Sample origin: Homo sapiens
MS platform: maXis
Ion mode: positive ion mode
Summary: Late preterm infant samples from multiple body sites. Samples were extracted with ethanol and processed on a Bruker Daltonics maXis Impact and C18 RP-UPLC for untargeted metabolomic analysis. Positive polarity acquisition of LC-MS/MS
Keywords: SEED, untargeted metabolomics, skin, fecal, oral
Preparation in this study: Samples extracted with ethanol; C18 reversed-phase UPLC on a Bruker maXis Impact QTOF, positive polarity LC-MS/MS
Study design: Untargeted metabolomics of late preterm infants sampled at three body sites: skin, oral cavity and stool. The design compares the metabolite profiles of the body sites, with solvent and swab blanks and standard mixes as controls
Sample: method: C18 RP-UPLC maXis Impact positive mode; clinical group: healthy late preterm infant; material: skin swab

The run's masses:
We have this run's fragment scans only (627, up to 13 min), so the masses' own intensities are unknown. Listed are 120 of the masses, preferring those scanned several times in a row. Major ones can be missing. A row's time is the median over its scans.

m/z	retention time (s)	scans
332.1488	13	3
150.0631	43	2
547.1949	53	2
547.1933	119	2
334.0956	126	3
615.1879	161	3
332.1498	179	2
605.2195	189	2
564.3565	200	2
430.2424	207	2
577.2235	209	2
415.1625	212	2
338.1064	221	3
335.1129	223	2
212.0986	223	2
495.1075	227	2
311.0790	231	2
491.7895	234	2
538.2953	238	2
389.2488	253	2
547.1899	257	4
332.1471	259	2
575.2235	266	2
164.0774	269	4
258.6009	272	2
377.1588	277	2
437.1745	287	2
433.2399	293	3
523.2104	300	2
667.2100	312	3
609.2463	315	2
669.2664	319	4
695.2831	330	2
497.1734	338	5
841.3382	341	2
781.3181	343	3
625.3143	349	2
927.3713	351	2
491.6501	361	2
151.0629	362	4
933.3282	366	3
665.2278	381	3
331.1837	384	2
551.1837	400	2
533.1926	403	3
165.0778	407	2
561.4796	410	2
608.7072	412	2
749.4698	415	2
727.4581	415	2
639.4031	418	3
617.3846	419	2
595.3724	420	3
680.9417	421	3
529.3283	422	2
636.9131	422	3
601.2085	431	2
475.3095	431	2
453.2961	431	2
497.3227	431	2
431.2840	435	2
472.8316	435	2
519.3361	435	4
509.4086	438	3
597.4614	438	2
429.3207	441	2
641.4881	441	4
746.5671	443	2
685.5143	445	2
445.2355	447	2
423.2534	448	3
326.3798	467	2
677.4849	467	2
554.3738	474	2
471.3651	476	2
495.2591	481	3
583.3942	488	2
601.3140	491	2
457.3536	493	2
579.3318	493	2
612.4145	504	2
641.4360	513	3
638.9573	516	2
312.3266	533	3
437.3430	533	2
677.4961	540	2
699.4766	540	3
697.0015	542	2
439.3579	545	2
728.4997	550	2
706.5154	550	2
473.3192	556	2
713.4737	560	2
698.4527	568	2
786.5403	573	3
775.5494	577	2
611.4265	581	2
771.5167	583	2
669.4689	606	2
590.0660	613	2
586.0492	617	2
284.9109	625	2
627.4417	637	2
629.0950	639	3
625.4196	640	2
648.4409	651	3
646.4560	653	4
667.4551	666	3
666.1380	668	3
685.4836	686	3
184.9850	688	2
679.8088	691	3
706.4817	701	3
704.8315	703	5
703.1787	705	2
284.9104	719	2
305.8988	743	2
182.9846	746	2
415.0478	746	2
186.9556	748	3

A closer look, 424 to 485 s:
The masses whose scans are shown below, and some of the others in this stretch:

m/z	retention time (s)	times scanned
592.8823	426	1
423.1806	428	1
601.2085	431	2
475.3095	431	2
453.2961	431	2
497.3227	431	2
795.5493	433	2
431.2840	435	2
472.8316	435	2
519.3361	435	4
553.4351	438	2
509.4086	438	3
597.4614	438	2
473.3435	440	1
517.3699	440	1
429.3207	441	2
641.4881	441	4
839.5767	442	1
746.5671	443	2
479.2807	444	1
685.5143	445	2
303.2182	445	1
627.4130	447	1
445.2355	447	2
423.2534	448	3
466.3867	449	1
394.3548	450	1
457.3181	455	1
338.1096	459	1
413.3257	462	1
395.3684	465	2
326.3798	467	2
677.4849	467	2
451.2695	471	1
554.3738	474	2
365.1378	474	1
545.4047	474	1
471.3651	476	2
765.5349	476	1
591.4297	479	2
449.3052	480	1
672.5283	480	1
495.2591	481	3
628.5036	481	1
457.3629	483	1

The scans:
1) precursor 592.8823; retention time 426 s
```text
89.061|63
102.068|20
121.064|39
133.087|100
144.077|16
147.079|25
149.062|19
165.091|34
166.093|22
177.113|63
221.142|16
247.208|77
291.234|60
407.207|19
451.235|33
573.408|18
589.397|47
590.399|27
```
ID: By mass alone: 89.061 C4H9O2+. Possible markers: 89.061 (polyethylene glycol unit).

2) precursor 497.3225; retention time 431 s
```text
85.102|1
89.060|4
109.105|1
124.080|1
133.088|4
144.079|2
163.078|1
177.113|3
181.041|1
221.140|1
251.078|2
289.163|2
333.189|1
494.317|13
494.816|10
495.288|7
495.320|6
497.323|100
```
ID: By mass alone: 89.060 C4H9O2+, 85.102 C6H13+. Possible markers: 89.060 (polyethylene glycol unit).

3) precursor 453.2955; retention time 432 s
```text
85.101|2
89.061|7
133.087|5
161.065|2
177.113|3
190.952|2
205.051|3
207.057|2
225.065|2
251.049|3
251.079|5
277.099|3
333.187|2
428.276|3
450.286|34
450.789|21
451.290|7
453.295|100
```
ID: By mass alone: 89.061 C4H9O2+, 85.101 C6H13+. Possible markers: 89.061 (polyethylene glycol unit).

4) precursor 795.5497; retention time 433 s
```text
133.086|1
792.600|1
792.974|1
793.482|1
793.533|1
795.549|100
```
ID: Ion formula probably C39H80NaO14+. Another ion of the same compound would help confirm this.

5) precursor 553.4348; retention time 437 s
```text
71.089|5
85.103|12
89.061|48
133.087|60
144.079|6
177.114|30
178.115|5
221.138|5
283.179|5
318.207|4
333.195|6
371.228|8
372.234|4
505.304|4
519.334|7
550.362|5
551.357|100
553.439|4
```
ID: Ion C29H61O9+, likely [M+H]+ of C29H60O9; structure open. Class: Organooxygen compounds. This scan alone may not settle the call.
Assigned peaks:
- 85.103 C6H13+
- 89.061 C4H9O2+
- 133.087 C6H13O3+
- 177.114 C8H17O4+
- 221.138 C10H21O5+
- 371.228 C16H35O9+
Possible structures for C29H60O9 [M+H]+ (probability):
- CCCCCCCCCCCCCOCCOCCOCCOCCOCCOCCOCCOCCO 0.19
- none of these 0.81

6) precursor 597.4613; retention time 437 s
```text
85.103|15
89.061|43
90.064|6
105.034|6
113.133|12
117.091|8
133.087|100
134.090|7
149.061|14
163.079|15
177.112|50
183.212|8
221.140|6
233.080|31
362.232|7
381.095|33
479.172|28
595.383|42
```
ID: Ion C31H65O10+, likely [M+H]+ of C31H64O10; structure open. This scan alone may not settle the call.
Assigned peaks:
- 85.103 C6H13+
- 89.061 C4H9O2+
- 105.034 C7H5O+
- 113.133 C8H17+
- 117.091 C6H13O2+
- 133.087 C6H13O3+
- 149.061 C9H9O2+
- 177.112 C8H17O4+
- 183.212 C13H27+
- 221.140 C10H21O5+
Possible structures for C31H64O10 [M+H]+ (probability):
- CCCCCCCCCCCCCOCCOCCOCCOCCOCCOCCOCCOCCOCCO 0.21
- CC(C)CCCCCCCCCCOCCOCCOCCOCCOCCOCCOCCOCCOCCO 0.03
- CCCCCCCCCCC(C)COCCOCCOCCOCCOCCOCCOCCOCCOCCO 0.03
- none of these 0.73

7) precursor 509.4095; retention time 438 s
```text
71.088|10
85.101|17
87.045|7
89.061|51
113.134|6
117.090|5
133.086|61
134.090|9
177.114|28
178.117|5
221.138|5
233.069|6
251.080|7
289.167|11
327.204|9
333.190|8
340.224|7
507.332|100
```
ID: Ion C27H57O8+, likely [M+H]+ of C27H56O8; structure open. This scan alone may not settle the call.
Assigned peaks:
- 85.101 C6H13+
- 87.045 C4H7O2+
- 113.134 C8H17+
- 117.090 C6H13O2+
- 327.204 C14H31O8+
Possible structures for C27H56O8 [M+H]+ (probability):
- CCCCCCCCCCCCCOCCOCCOCCOCCOCCOCCOCCO 0.10
- CC(C)CCCCCCCCCCOCCOCCOCCOCCOCCOCCOCCO 0.08
- none of these 0.82

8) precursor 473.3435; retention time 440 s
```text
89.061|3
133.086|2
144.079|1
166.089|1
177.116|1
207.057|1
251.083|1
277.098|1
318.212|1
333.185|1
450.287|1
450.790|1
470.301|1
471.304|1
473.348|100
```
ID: Ion formula probably C24H50NaO7+. This scan alone may not settle the call.

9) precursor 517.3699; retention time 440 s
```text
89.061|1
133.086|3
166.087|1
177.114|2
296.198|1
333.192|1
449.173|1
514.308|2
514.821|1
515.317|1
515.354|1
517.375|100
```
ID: Ion C26H54NaO8+, likely [M+Na]+ of C26H54O8; structure open. Class: Organooxygen compounds. Another ion of the same compound would help confirm this.
Assigned peaks:
- 89.061 C4H9O2+
- 133.086 C6H13O3+
- 177.114 C8H17O4+
- 333.192 C14H30NaO7+
- 517.375 C26H54NaO8+ (precursor)

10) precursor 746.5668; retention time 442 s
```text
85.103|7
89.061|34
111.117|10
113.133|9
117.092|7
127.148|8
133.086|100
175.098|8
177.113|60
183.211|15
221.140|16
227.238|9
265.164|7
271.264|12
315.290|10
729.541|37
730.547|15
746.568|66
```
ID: Tentatively CCCCCCCCCCCCCOCCOCCOCCOCCOCCOCCOCCOCCOCCOCCOCCOCCO or a related isomer (C37H76O13, [M+NH4]+). This scan alone may not settle the call.
Assigned peaks:
- 85.103 C6H13+
- 89.061 C4H9O2+
- 111.117 C8H15+
- 113.133 C8H17+
- 117.092 C6H13O2+
- 127.148 C9H19+
- 133.086 C6H13O3+
- 175.098 C8H15O4+
- 177.113 C8H17O4+
- 183.211 C13H27+
- 221.140 C10H21O5+
- 227.238 C15H31O+
- 265.164 C12H25O6+
- 271.264 C17H35O2+
- 315.290 C19H39O3+
- 729.541 C37H77O13+
- 746.568 C37H80NO13+ (precursor)
Possible structures for C37H76O13 [M+NH4]+ (probability):
- CCCCCCCCCCCCCOCCOCCOCCOCCOCCOCCOCCOCCOCCOCCOCCOCCO 0.36
- none of these 0.64

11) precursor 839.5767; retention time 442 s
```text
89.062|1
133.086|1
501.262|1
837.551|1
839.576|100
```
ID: Ion formula probably C41H84NaO15+. This scan alone may not settle the call.

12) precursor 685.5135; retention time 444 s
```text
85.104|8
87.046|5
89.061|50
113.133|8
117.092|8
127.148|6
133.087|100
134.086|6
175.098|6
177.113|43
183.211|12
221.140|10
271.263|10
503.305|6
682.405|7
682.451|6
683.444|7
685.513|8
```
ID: Ion C35H73O12+, likely [M+H]+ of C35H72O12; structure open. Class: Organooxygen compounds.
Assigned peaks:
- 87.046 C4H7O2+
- 89.061 C4H9O2+
- 113.133 C8H17+
- 117.092 C6H13O2+
- 127.148 C9H19+
- 133.087 C6H13O3+
- 175.098 C8H15O4+
- 177.113 C8H17O4+
- 183.211 C13H27+
- 221.140 C10H21O5+
- 271.263 C17H35O2+
- 503.305 C22H47O12+
- 685.513 C35H73O12+ (precursor)
Possible structures for C35H72O12 [M+H]+ (probability):
- CCCCCCCCCCCCCOCCOCCOCCOCCOCCOCCOCCOCCOCCOCCOCCO 0.42
- CC(C)CCCCCCCCCCOCCOCCOCCOCCOCCOCCOCCOCCOCCOCCOCCO 0.05
- none of these 0.53

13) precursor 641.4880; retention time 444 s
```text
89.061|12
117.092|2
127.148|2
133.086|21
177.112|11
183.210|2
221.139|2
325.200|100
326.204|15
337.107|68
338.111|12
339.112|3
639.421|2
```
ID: The ion is C33H69O11+. This scan alone may not settle the call.
Assigned peaks:
- 89.061 C4H9O2+
- 133.086 C6H13O3+
- 177.112 C8H17O4+
- 325.200 C18H29O5+

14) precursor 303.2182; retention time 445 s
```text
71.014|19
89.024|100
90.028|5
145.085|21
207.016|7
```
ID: Tentatively dibutyl 2-butoxybutanedioate, CCCCOC(=O)CC(OCCCC)C(=O)OCCCC (C16H30O5, [M+H]+).
Assigned peaks:
- 71.014 C3H3O2+
- 89.024 C3H5O3+
- 145.085 C7H13O3+
Possible structures for C16H30O5 [M+H]+ (probability):
- dibutyl 2-butoxybutanedioate, CCCCOC(=O)CC(OCCCC)C(=O)OCCCC 0.59
- bis(2-methylpropyl) 2-(2-methylpropoxy)butanedioate, CC(C)COC(=O)CC(OCC(C)C)C(=O)OCC(C)C 0.09
- none of these 0.32

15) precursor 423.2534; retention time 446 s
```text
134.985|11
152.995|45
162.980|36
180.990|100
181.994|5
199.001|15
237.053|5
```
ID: Tentatively dibutyl 2-dibutoxyphosphorylbutanedioate, CCCCOC(=O)CC(C(=O)OCCCC)P(=O)(OCCCC)OCCCC (C20H39O7P, [M+H]+). This scan alone may not settle the call.
Assigned peaks:
- 134.985 C3H4O4P+
- 152.995 C3H6O5P+
- 162.980 C4H4O5P+
- 180.990 C4H6O6P+
- 237.053 C8H14O6P+
Possible structures for C20H39O7P [M+H]+ (probability):
- dibutyl 2-dibutoxyphosphorylbutanedioate, CCCCOC(=O)CC(C(=O)OCCCC)P(=O)(OCCCC)OCCCC 0.54
- none of these 0.46

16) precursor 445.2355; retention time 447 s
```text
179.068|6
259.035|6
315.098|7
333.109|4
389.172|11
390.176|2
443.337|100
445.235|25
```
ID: Elutes with scan 15, and the two masses fit one molecule, C20H39O7P, as [M+H]+ there and [M+Na]+ here. So this ion is probably C20H39NaO7P+.

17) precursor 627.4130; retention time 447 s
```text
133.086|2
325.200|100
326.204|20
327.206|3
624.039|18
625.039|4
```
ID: Elutes with scan 14, and the two masses fit one molecule, C16H30O5, as [M+H]+ there and [2M+Na]+ here. So this ion is probably C32H60NaO10+.

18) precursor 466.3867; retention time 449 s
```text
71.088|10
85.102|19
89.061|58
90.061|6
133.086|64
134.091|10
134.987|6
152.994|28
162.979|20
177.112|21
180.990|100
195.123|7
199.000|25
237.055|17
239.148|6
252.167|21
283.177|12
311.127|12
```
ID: By mass alone: 89.061 C4H9O2+, 85.102 C6H13+. Possible markers: 89.061 (polyethylene glycol unit).

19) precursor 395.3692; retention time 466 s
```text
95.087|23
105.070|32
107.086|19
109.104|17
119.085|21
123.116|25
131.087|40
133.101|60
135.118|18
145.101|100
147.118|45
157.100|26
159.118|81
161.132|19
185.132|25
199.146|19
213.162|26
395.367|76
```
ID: Ion formula probably C29H47+.
Assigned peaks:
- 95.087 C7H11+
- 105.070 C8H9+
- 107.086 C8H11+
- 119.085 C9H11+
- 123.116 C9H15+
- 131.087 C10H11+
- 133.101 C10H13+
- 135.118 C10H15+
- 145.101 C11H13+
- 147.118 C11H15+
- 157.100 C12H13+
- 159.118 C12H15+
- 161.132 C12H17+
- 185.132 C14H17+
- 213.162 C16H21+
- 395.367 C29H47+ (precursor)
Possible structures (probability):
- Ikshusterol, CCC(CCC(C)C1CCC2C3C(O)C=C4CC(O)CCC4(C)C3CCC12C)C(C)C as [M+H-2H2O]+ 0.19
- Stigmast-4-ene-3,6-diol, CCC(CCC(C)C1CCC2C3CC(O)C4=CC(O)CCC4(C)C3CCC12C)C(C)C as [M+H-2H2O]+ 0.04
- CCC(CCC(C)C1CCC2C3C=CC4=CC=CCC4(C)C3CCC12C)C(C)C as [M+H]+ 0.04
- none of these 0.73

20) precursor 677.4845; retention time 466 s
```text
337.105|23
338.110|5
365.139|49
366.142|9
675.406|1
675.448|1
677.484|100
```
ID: Ion formula probably C34H70NaO11+. Another ion of the same compound would help confirm this.

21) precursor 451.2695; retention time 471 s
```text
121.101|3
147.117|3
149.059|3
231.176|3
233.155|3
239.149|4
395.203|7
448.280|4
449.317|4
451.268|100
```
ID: Ion formula probably C23H40NaO7+. Another ion of the same compound would help confirm this.
Assigned peaks:
- 147.117 C11H15+
- 231.176 C16H23O+
- 233.155 C15H21O2+
- 239.149 C10H23O6+
- 395.203 C19H32NaO7+
- 451.268 C23H40NaO7+ (precursor)

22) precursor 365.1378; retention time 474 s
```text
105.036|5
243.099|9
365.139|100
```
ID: Ion formula probably C20H22NaO5+.
Assigned peaks:
- 243.099 C13H16NaO3+
- 365.139 C20H22NaO5+ (precursor)
Possible structures for C20H22O5 [M+Na]+ (probability):
- Di(propylene glycol) dibenzoate, CC(COCC(C)OC(=O)c1ccccc1)OC(=O)c1ccccc1 0.29
- 2-(2-benzoyloxypropoxy)propyl benzoate, CC(COC(=O)c1ccccc1)OCC(C)OC(=O)c1ccccc1 0.09
- 3-(3-benzoyloxypropoxy)propyl benzoate, O=C(OCCCOCCCOC(=O)c1ccccc1)c1ccccc1 0.06
- [2-(benzoyloxymethyl)-2-(hydroxymethyl)butyl] benzoate, CCC(CO)(COC(=O)c1ccccc1)COC(=O)c1ccccc1 0.05
- none of these 0.51

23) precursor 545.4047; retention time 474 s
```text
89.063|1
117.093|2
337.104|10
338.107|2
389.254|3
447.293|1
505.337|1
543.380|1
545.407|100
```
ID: Ion formula probably C28H58NaO8+. Another ion of the same compound would help confirm this.

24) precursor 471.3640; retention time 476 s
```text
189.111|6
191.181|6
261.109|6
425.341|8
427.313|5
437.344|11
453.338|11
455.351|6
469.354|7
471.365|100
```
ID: Ion formula probably C29H47N2O3+. This scan alone may not settle the call.

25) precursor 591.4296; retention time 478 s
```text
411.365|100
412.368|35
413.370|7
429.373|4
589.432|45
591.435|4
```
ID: Ion C35H59O7+, likely [M+H]+ of C35H58O7; structure open. This scan alone may not settle the call.
Assigned peaks:
- 411.365 C29H47O+
- 429.373 C29H49O2+
Possible structures for C35H58O7 [M+H]+ (probability):
- CCC(CCC(C)C1CCC2C3C(=O)C=C4CC(OC5OC(CO)C(O)C(O)C5O)CCC4(C)C3CCC12C)C(C)C 0.38
- none of these 0.62

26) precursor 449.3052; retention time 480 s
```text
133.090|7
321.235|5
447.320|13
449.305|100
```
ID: Ion formula probably C28H42NaO3+. Another ion of the same compound would help confirm this.

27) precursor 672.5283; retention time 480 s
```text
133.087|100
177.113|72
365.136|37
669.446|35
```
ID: Ion formula probably C34H74NO11+.
Assigned peaks:
- 133.087 C6H13O3+
- 177.113 C8H17O4+
Possible structures for C34H70O11 [M+NH4]+ (probability):
- CCCCCCCCCCCCCCOCCOCCOCCOCCOCCOCCOCCOCCOCCOCCO 0.37
- none of these 0.63

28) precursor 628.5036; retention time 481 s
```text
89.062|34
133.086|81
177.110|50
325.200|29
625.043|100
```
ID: Ion C32H70NO10+, likely [M+NH4]+ of C32H66O10; structure open. This scan alone may not settle the call.
Assigned peaks:
- 133.086 C6H13O3+
- 177.110 C8H17O4+
- 325.200 C18H29O5+
Possible structures for C32H66O10 [M+NH4]+ (probability):
- CCCCCCCCCCCCCCOCCOCCOCCOCCOCCOCCOCCOCCOCCO 0.35
- CCCCCCCCOCCOCCOCCOCCOCCOCCOCCOCCOCCOCCCCCC 0.04
- CCCCCCCOCCOCCOCCOCCOCCOCCOCCOCCOCCOCCCCCCC 0.04
- none of these 0.57

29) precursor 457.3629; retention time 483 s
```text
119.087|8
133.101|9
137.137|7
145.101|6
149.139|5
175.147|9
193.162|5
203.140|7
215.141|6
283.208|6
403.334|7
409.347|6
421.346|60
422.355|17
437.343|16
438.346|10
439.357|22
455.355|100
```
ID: Ion formula probably C30H47O3+. The selected precursor is its M+2 isotope peak.

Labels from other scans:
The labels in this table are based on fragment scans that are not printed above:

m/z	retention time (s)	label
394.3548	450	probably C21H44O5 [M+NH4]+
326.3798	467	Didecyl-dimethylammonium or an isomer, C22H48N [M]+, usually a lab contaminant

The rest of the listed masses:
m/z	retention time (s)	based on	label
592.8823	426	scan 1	unlabelled
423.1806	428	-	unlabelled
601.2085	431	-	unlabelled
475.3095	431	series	probably a PEG-type polymer or detergent, in a series with steps of C2H4O
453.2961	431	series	probably a PEG-type polymer or detergent, in a series with steps of C2H4O
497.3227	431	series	probably a PEG-type polymer or detergent, in a series with steps of C2H4O
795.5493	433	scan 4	tentatively C39H80NaO14+
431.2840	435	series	probably a PEG-type polymer or detergent, in a series with steps of C2H4O
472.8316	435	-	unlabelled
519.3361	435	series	probably a PEG-type polymer or detergent, in a series with steps of C2H4O
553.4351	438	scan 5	probably C29H60O9 [M+H]+, in a PEG-type series, so probably a contaminant
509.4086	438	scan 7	probably C27H56O8 [M+H]+, in a PEG-type series, so probably a contaminant
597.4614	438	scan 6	probably C31H64O10 [M+H]+, in a PEG-type series, so probably a contaminant
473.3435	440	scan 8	tentatively C24H50NaO7+
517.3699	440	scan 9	probably C26H54O8 [M+Na]+
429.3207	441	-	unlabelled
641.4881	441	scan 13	probably C33H69O11+, in a PEG-type series, so probably a contaminant
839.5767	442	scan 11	tentatively C41H84NaO15+
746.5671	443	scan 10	tentatively CCCCCCCCCCCCCOCCOCCOCCOCCOCCOCCOCCOCCOCCOCCOCCOCCO or an isomer, C37H76O13 [M+NH4]+, usually a lab contaminant
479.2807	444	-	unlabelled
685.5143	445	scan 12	probably C35H72O12 [M+H]+, in a PEG-type series, so probably a contaminant
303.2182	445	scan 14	tentatively dibutyl 2-butoxybutanedioate, C16H30O5 [M+H]+, usually a lab contaminant
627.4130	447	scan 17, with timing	probably [2M+Na]+ of the molecule that gives 303.2182 (tentatively dibutyl 2-butoxybutanedioate), usually a lab contaminant
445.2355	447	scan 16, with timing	probably [M+Na]+ of the molecule that gives 423.2534 (tentatively dibutyl 2-dibutoxyphosphorylbutanedioate), usually a lab contaminant
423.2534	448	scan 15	tentatively dibutyl 2-dibutoxyphosphorylbutanedioate, C20H39O7P [M+H]+, usually a lab contaminant
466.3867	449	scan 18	unlabelled
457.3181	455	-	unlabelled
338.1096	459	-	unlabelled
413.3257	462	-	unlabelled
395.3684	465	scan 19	tentatively C29H47+
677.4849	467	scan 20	tentatively C34H70NaO11+
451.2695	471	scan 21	tentatively C23H40NaO7+
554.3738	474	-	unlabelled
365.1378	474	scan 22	tentatively C20H22NaO5+
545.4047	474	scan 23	tentatively C28H58NaO8+
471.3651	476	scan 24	tentatively C29H47N2O3+
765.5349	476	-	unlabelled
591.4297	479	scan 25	probably C35H58O7 [M+H]+
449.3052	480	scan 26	tentatively C28H42NaO3+
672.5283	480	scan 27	tentatively C34H74NO11+
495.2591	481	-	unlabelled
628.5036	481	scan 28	probably C32H66O10 [M+NH4]+
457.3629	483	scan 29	perhaps an isotope peak of C30H47O3+

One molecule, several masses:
- At 445 s, 2 masses probably come from one molecule, tentatively dibutyl 2-butoxybutanedioate (C16H30O5), usually a lab contaminant: 303.2182 [M+H]+ and 627.4130 [2M+Na]+.
- At 448 s, 2 masses probably come from one molecule, tentatively dibutyl 2-dibutoxyphosphorylbutanedioate (C20H39O7P), usually a lab contaminant: 423.2534 [M+H]+ and 445.2355 [M+Na]+.